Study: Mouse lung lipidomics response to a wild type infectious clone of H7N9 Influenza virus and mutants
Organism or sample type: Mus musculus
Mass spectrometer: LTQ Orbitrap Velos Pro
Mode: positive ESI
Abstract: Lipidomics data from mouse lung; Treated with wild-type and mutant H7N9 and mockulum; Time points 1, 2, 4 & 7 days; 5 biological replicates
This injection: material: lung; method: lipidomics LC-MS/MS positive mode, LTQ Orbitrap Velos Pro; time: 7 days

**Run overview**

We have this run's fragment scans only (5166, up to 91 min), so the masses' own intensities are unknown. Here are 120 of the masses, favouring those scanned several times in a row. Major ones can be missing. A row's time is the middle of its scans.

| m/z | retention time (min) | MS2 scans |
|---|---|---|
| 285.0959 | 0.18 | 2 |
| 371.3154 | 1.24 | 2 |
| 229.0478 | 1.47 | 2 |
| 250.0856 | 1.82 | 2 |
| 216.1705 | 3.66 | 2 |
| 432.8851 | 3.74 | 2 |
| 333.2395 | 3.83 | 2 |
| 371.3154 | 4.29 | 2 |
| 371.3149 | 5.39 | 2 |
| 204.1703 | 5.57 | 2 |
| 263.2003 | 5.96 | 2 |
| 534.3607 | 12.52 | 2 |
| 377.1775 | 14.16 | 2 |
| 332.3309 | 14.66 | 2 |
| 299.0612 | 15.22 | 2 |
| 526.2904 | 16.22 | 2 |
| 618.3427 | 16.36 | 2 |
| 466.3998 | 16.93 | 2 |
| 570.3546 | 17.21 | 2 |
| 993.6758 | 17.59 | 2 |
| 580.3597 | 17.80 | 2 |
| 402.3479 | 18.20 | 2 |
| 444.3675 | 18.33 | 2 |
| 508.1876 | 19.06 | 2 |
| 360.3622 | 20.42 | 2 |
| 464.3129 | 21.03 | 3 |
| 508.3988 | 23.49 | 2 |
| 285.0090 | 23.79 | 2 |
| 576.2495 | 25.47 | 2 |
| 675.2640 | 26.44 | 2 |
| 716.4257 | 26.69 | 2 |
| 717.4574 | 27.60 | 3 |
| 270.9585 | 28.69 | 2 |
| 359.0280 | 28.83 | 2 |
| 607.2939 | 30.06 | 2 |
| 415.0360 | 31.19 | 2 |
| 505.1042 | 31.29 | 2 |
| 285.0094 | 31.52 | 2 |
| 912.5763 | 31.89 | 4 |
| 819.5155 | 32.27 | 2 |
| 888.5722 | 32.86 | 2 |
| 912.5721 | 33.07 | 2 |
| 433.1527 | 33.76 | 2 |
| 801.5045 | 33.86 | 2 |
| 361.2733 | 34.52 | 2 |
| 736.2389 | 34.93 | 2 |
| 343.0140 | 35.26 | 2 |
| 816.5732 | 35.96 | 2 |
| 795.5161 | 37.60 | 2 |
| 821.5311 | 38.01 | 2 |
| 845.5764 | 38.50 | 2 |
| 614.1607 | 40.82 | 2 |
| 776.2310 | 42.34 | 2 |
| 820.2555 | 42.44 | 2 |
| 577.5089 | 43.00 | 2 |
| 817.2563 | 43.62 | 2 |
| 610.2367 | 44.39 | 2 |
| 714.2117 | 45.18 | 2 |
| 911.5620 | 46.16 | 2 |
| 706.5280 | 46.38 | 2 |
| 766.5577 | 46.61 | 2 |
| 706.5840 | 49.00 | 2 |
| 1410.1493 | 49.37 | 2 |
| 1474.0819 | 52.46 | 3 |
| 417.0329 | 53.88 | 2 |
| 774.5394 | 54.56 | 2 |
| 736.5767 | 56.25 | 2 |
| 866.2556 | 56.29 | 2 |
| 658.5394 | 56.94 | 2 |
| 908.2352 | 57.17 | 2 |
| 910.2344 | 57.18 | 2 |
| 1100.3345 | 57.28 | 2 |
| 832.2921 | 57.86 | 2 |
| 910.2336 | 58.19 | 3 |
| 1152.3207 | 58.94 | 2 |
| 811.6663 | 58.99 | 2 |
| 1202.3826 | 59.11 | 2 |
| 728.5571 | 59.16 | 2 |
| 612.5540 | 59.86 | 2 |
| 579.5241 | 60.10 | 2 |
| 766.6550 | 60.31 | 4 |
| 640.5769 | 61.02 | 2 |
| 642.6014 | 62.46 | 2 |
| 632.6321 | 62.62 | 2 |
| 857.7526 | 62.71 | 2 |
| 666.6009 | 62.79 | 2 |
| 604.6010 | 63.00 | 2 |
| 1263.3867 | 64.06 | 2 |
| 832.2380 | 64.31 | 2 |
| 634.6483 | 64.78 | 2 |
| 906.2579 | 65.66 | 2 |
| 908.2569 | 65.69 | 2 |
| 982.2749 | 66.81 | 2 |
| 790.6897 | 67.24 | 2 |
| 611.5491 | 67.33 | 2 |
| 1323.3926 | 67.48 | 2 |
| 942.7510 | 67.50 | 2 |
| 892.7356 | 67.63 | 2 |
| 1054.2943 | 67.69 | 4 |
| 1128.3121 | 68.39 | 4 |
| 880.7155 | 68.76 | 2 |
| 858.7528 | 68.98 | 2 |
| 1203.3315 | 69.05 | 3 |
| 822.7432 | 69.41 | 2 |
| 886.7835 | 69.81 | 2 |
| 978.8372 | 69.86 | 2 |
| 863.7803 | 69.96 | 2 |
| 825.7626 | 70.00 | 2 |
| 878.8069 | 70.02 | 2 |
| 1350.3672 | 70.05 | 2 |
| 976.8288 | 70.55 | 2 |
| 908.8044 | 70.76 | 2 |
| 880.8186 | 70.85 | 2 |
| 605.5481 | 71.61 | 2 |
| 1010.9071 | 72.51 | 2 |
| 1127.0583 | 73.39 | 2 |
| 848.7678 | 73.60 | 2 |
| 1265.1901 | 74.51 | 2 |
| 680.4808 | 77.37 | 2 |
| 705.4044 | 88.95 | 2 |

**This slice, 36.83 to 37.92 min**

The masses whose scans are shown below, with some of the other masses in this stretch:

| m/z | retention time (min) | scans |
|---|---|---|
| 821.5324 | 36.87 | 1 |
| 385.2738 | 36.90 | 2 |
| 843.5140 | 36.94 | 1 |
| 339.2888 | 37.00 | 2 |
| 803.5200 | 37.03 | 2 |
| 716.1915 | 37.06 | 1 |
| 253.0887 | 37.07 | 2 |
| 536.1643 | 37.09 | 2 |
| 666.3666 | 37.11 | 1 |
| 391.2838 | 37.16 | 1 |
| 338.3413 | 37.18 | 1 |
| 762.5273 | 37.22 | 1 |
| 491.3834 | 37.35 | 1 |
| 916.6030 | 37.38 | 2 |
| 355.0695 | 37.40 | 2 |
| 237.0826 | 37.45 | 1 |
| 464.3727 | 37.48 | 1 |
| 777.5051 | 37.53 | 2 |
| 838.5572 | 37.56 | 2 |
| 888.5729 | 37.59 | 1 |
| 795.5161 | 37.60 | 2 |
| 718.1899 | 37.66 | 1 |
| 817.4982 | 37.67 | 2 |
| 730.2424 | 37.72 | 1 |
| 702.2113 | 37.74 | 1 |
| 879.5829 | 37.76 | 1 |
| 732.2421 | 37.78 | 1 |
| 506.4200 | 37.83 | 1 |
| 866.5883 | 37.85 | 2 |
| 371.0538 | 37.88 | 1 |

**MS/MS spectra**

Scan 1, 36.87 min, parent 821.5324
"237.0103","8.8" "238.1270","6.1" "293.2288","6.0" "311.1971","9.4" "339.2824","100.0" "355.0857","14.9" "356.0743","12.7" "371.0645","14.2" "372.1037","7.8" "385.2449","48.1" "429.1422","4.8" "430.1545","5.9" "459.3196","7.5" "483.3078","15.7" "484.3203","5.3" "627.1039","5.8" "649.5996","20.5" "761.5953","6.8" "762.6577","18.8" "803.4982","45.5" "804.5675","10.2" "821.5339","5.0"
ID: Best ion formula, uncertain: C46H78O10P+.

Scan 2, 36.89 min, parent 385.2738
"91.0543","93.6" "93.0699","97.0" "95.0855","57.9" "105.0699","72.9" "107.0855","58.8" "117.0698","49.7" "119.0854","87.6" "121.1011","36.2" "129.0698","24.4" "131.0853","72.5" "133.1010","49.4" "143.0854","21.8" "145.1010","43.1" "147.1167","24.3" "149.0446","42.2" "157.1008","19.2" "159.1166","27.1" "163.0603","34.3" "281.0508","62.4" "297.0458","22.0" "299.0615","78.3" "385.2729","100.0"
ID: By mass alone: 159.1166 C12H15+, 157.1008 C12H13+, 147.1167 C11H15+, 145.1010 C11H13+, 143.0854 C11H11+, 133.1010 C10H13+, 131.0853 C10H11+, 129.0698 C10H9+, 121.1011 C9H13+, 119.0854 C9H11+, 117.0698 C9H9+, 107.0855 C8H11+, 105.0699 C8H9+, 95.0855 C7H11+, 93.0699 C7H9+, 91.0543 C7H7+. Commonly read as 91.0543 (benzyl or tropylium), though other structures fit. No formula scored well. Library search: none.

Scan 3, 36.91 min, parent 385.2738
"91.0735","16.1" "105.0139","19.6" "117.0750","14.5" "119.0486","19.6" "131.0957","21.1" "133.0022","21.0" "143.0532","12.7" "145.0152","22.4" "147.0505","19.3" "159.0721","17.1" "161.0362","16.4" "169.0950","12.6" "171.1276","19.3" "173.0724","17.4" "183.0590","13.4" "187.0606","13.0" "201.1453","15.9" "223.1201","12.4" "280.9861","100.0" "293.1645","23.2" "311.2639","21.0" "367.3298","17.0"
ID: Ion formula C25H37O3+; adduct and structure open. This scan alone may not settle the call. Much of the strong signal is not assigned to this ion.

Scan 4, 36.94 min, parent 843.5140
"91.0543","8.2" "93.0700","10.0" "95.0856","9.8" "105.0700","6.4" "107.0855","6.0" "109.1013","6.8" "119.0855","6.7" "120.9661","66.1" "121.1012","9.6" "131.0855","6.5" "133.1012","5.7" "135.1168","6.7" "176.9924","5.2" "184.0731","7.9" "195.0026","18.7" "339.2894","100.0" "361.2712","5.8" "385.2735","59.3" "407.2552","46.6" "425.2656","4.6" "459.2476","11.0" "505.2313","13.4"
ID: Likely formula C46H77O10P ([M+Na]+, ion C46H77NaO10P+). Estimated probability 0.84. Likely class: Glycerophospholipids.
Fragment ions: 505.2313 C25H39NaO7P+ | 459.2476 C21H41NaO7P+ | 385.2735 C25H37O3+ | 361.2712 C21H38NaO3+ | 339.2894 C21H39O3+ | 195.0026 C3H9NaO6P+ | 176.9924 C3H7NaO5P+ | 135.1168 C10H15+ | 133.1012 C10H13+ | 131.0855 C10H11+ | 121.1012 C9H13+ | 119.0855 C9H11+ | 109.1013 C8H13+ | 107.0855 C8H11+ | 105.0700 C8H9+ | 95.0856 C7H11+ | 93.0700 C7H9+ | 91.0543 C7H7+

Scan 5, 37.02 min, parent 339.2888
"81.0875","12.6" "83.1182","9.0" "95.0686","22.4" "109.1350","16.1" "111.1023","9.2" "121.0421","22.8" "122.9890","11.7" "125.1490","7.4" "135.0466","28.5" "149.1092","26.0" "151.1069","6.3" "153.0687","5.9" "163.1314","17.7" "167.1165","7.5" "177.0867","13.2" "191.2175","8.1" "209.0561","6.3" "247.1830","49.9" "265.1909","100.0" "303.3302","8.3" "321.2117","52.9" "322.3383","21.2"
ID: Ion formula C21H39O3+; adduct and structure open. This scan alone may not settle the call. Much of the strong signal is not assigned to this ion.

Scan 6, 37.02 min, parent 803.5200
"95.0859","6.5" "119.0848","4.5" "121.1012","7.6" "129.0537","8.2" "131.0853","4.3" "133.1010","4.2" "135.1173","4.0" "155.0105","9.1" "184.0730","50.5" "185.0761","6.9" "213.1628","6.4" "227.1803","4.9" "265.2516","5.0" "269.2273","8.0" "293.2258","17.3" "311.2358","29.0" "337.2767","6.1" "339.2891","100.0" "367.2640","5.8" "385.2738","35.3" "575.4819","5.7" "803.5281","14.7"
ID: By mass alone: 121.1012 C9H13+, 95.0859 C7H11+. No formula scored well. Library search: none.

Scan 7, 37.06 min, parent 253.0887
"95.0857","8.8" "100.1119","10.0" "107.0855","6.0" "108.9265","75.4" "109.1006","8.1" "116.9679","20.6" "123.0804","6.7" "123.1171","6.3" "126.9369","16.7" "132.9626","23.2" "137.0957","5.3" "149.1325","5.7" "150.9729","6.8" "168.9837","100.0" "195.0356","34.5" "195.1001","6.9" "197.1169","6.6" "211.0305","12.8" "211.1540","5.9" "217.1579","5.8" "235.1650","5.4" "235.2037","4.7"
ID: By mass alone: 149.1325 C11H17+, 123.1171 C9H15+, 123.0804 C8H11O+, 109.1006 C8H13+, 107.0855 C8H11+, 95.0857 C7H11+. No formula scored well. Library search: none.

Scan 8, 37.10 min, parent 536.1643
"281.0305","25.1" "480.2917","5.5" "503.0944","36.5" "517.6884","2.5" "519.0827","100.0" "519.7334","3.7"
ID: Reads as siloxane background ion. This scan alone may not settle the call. Estimated probability 0.93.

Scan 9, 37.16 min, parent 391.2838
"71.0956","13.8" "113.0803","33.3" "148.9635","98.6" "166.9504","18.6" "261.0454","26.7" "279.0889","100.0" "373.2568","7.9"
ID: Best ion formula, uncertain: C24H39O4+. This scan alone may not settle the call. Much of the strong signal is not assigned to this ion.

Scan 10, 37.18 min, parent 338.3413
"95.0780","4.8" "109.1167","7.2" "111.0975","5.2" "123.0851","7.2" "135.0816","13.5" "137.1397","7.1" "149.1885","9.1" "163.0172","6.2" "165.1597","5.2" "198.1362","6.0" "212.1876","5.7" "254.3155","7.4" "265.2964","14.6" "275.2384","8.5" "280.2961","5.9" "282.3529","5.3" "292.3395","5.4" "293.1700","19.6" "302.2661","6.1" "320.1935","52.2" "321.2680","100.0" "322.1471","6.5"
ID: Best ion formula, uncertain: C22H44NO+. This scan alone may not settle the call.

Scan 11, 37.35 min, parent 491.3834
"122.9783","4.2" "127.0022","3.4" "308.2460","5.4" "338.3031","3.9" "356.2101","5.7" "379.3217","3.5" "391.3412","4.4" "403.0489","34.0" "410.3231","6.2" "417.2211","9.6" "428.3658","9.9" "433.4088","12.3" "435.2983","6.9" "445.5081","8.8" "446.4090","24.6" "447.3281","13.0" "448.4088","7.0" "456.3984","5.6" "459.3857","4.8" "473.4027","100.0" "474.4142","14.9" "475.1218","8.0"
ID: Best ion formula, uncertain: C29H51N2O4+. This scan alone may not settle the call. Much of the strong signal is not assigned to this ion.

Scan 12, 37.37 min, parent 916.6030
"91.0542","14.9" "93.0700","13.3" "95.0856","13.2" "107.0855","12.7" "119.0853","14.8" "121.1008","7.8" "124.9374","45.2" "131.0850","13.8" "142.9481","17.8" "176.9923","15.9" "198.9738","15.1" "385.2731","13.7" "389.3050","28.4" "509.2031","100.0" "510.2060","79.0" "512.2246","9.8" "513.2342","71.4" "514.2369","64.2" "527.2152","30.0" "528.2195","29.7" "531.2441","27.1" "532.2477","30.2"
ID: By mass alone: 131.0850 C10H11+, 121.1008 C9H13+, 119.0853 C9H11+, 107.0855 C8H11+, 95.0856 C7H11+, 93.0700 C7H9+, 91.0542 C7H7+. No formula scored well. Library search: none.

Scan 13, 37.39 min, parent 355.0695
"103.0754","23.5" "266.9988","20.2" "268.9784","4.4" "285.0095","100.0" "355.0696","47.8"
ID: Reads as siloxane background ion. Estimated probability 0.95.

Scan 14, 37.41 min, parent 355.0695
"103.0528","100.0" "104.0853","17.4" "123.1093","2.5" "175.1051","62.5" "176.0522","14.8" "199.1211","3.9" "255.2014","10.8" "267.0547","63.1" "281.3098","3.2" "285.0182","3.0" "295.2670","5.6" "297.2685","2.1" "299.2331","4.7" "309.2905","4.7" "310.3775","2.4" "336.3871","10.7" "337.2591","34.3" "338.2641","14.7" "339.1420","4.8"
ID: Reads as siloxane background ion. This scan alone may not settle the call. Estimated probability 0.93.

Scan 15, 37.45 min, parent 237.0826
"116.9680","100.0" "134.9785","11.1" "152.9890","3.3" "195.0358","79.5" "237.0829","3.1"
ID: Reads as inorganic or metal-containing ion. Estimated probability 0.93.

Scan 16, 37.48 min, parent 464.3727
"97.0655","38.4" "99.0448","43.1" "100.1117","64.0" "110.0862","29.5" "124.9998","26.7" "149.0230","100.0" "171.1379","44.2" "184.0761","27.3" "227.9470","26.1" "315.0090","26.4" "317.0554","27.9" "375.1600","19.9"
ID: By mass alone: 171.1379 C10H19O2+, 100.1117 C6H14N+, 97.0655 C6H9O+. No formula scored well. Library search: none.

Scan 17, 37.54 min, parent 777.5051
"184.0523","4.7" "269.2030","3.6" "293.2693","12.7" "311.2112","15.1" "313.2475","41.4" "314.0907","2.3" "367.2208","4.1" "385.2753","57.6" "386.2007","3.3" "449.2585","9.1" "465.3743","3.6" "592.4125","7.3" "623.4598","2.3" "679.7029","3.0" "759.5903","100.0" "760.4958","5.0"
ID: Best ion formula, uncertain: C44H74O9P+. This ion alone may not settle the call. Much of the strong signal is not assigned to this ion.

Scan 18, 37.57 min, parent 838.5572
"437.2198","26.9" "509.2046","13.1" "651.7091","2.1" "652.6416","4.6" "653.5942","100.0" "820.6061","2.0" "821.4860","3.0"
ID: Best ion formula, uncertain: C46H81NO10P+.

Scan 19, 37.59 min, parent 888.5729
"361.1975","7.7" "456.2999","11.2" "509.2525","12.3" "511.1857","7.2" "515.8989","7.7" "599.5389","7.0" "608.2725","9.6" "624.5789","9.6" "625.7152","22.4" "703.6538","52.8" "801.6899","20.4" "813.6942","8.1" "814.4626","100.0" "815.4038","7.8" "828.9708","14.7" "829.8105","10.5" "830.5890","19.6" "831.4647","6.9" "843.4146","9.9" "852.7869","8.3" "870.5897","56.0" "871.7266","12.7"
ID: Best ion formula, uncertain: C50H83NO10P+. Much of the strong signal is not assigned to this ion.

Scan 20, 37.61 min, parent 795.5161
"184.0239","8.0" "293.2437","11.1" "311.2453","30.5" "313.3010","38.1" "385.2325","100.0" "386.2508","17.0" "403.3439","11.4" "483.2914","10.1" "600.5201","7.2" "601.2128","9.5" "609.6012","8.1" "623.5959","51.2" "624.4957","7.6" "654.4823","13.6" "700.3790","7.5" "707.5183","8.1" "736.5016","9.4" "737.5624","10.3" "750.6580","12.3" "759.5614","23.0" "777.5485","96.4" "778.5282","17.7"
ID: Ion formula C44H76O10P+; adduct and structure open. This scan alone may not settle the call. Much of the strong signal is not assigned to this ion.

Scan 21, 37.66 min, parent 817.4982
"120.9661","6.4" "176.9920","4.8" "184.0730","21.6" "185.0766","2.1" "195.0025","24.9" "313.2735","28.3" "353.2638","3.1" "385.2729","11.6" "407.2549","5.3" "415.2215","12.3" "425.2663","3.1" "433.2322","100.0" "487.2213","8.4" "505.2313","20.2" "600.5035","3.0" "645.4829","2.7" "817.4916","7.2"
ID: Best ion formula, uncertain: C44H75NaO10P+.
Fragment ions: 817.4916 C44H75NaO10P+ (precursor) | 505.2313 C25H39NaO7P+ | 487.2213 C25H37NaO6P+ | 433.2322 C19H39NaO7P+ | 415.2215 C19H37NaO6P+ | 313.2735 C19H37O3+ | 195.0025 C3H9NaO6P+ | 176.9920 C3H7NaO5P+

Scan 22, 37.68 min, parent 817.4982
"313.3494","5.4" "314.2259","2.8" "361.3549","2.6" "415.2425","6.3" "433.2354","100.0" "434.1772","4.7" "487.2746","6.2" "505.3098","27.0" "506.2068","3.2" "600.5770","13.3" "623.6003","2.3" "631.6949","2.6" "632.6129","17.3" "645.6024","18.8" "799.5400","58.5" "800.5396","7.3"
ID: Best ion formula, uncertain: C44H75NaO10P+.
Fragment ions: 505.3098 C29H46O5P+ | 415.2425 C32H31+

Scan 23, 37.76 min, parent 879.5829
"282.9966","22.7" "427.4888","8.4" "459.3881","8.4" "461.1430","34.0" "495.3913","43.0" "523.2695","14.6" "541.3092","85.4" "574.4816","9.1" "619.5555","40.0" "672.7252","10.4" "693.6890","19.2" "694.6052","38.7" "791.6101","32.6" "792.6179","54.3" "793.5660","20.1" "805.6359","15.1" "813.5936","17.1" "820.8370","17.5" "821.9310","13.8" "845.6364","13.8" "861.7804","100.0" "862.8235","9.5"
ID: Best ion formula, uncertain: C48H84N2O10P+. This ion alone may not settle the call.

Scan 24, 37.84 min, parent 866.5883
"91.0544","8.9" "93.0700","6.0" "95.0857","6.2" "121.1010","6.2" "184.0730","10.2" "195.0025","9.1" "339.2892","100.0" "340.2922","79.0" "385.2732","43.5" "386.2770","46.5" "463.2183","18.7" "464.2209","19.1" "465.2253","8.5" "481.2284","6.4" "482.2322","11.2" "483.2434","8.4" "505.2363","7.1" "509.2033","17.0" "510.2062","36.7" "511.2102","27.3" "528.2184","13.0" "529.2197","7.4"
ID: Ion formula C48H85NO10P+; adduct and structure open.

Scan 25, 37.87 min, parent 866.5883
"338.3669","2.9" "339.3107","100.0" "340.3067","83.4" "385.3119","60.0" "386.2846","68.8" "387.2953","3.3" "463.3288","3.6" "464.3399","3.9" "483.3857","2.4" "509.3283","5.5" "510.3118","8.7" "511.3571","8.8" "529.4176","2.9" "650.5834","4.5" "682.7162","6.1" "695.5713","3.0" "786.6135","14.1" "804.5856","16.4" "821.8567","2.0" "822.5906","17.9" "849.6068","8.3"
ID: Best ion formula, uncertain: C48H85NO10P+. This scan alone may not settle the call.

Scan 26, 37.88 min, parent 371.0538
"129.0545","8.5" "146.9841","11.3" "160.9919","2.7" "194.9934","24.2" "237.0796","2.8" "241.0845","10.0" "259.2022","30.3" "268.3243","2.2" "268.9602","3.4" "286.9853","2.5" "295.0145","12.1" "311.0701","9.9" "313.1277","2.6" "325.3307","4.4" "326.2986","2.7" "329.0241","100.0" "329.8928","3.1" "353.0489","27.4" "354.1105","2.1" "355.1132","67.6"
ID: Reads as metal adduct ion. This scan alone may not settle the call. Estimated probability 0.76.

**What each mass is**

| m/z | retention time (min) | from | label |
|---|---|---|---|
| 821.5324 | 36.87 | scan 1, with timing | probably [M+H]+ of the molecule that gives 843.5140 (C46H77O10P) |
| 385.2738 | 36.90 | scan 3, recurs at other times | probably C25H37O3+ (the spectrum may be mixed) (perhaps background, or a peak's tail) |
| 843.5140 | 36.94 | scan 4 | probably C46H77O10P [M+Na]+ |
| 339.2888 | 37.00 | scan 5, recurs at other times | probably C21H39O3+ (the spectrum may be mixed) (perhaps background, or a peak's tail) |
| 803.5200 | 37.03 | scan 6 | not assigned |
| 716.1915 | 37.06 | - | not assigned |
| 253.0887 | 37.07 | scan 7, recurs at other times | not assigned (perhaps background, or a peak's tail) |
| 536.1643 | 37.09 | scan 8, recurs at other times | probably a siloxane background ion (perhaps background, or a peak's tail) |
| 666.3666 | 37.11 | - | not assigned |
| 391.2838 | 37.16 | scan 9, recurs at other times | tentatively C24H39O4+ (the spectrum may be mixed) (perhaps background, or a peak's tail) |
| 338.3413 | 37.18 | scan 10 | tentatively C22H44NO+ |
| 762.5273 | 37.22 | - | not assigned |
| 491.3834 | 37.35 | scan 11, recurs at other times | tentatively C29H51N2O4+ (the spectrum may be mixed) (perhaps background, or a peak's tail) |
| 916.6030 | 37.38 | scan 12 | not assigned |
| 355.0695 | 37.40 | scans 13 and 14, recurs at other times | probably a siloxane background ion (perhaps background, or a peak's tail) |
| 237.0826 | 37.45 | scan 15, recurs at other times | probably an inorganic or metal-containing ion (perhaps background, or a peak's tail) |
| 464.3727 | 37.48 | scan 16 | not assigned |
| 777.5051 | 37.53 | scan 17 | tentatively C44H74O9P+ (the spectrum may be mixed) |
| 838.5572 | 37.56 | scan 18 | tentatively C46H81NO10P+ |
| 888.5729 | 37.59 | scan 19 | tentatively C50H83NO10P+ (the spectrum may be mixed) |
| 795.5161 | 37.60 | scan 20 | probably C44H76O10P+ (the spectrum may be mixed) |
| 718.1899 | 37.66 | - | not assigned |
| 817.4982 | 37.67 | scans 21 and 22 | tentatively C44H75NaO10P+ |
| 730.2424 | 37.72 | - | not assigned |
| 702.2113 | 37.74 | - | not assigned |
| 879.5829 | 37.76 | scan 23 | tentatively C48H84N2O10P+ |
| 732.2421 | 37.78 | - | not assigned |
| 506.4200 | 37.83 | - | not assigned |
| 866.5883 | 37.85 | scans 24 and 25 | probably C48H85NO10P+ |
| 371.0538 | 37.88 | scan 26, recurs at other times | probably a metal adduct ion (perhaps background, or a peak's tail) |

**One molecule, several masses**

- At 36.94 min, 2 masses probably come from one molecule, C46H77O10P: 843.5140 [M+Na]+ and 821.5324 [M+H]+.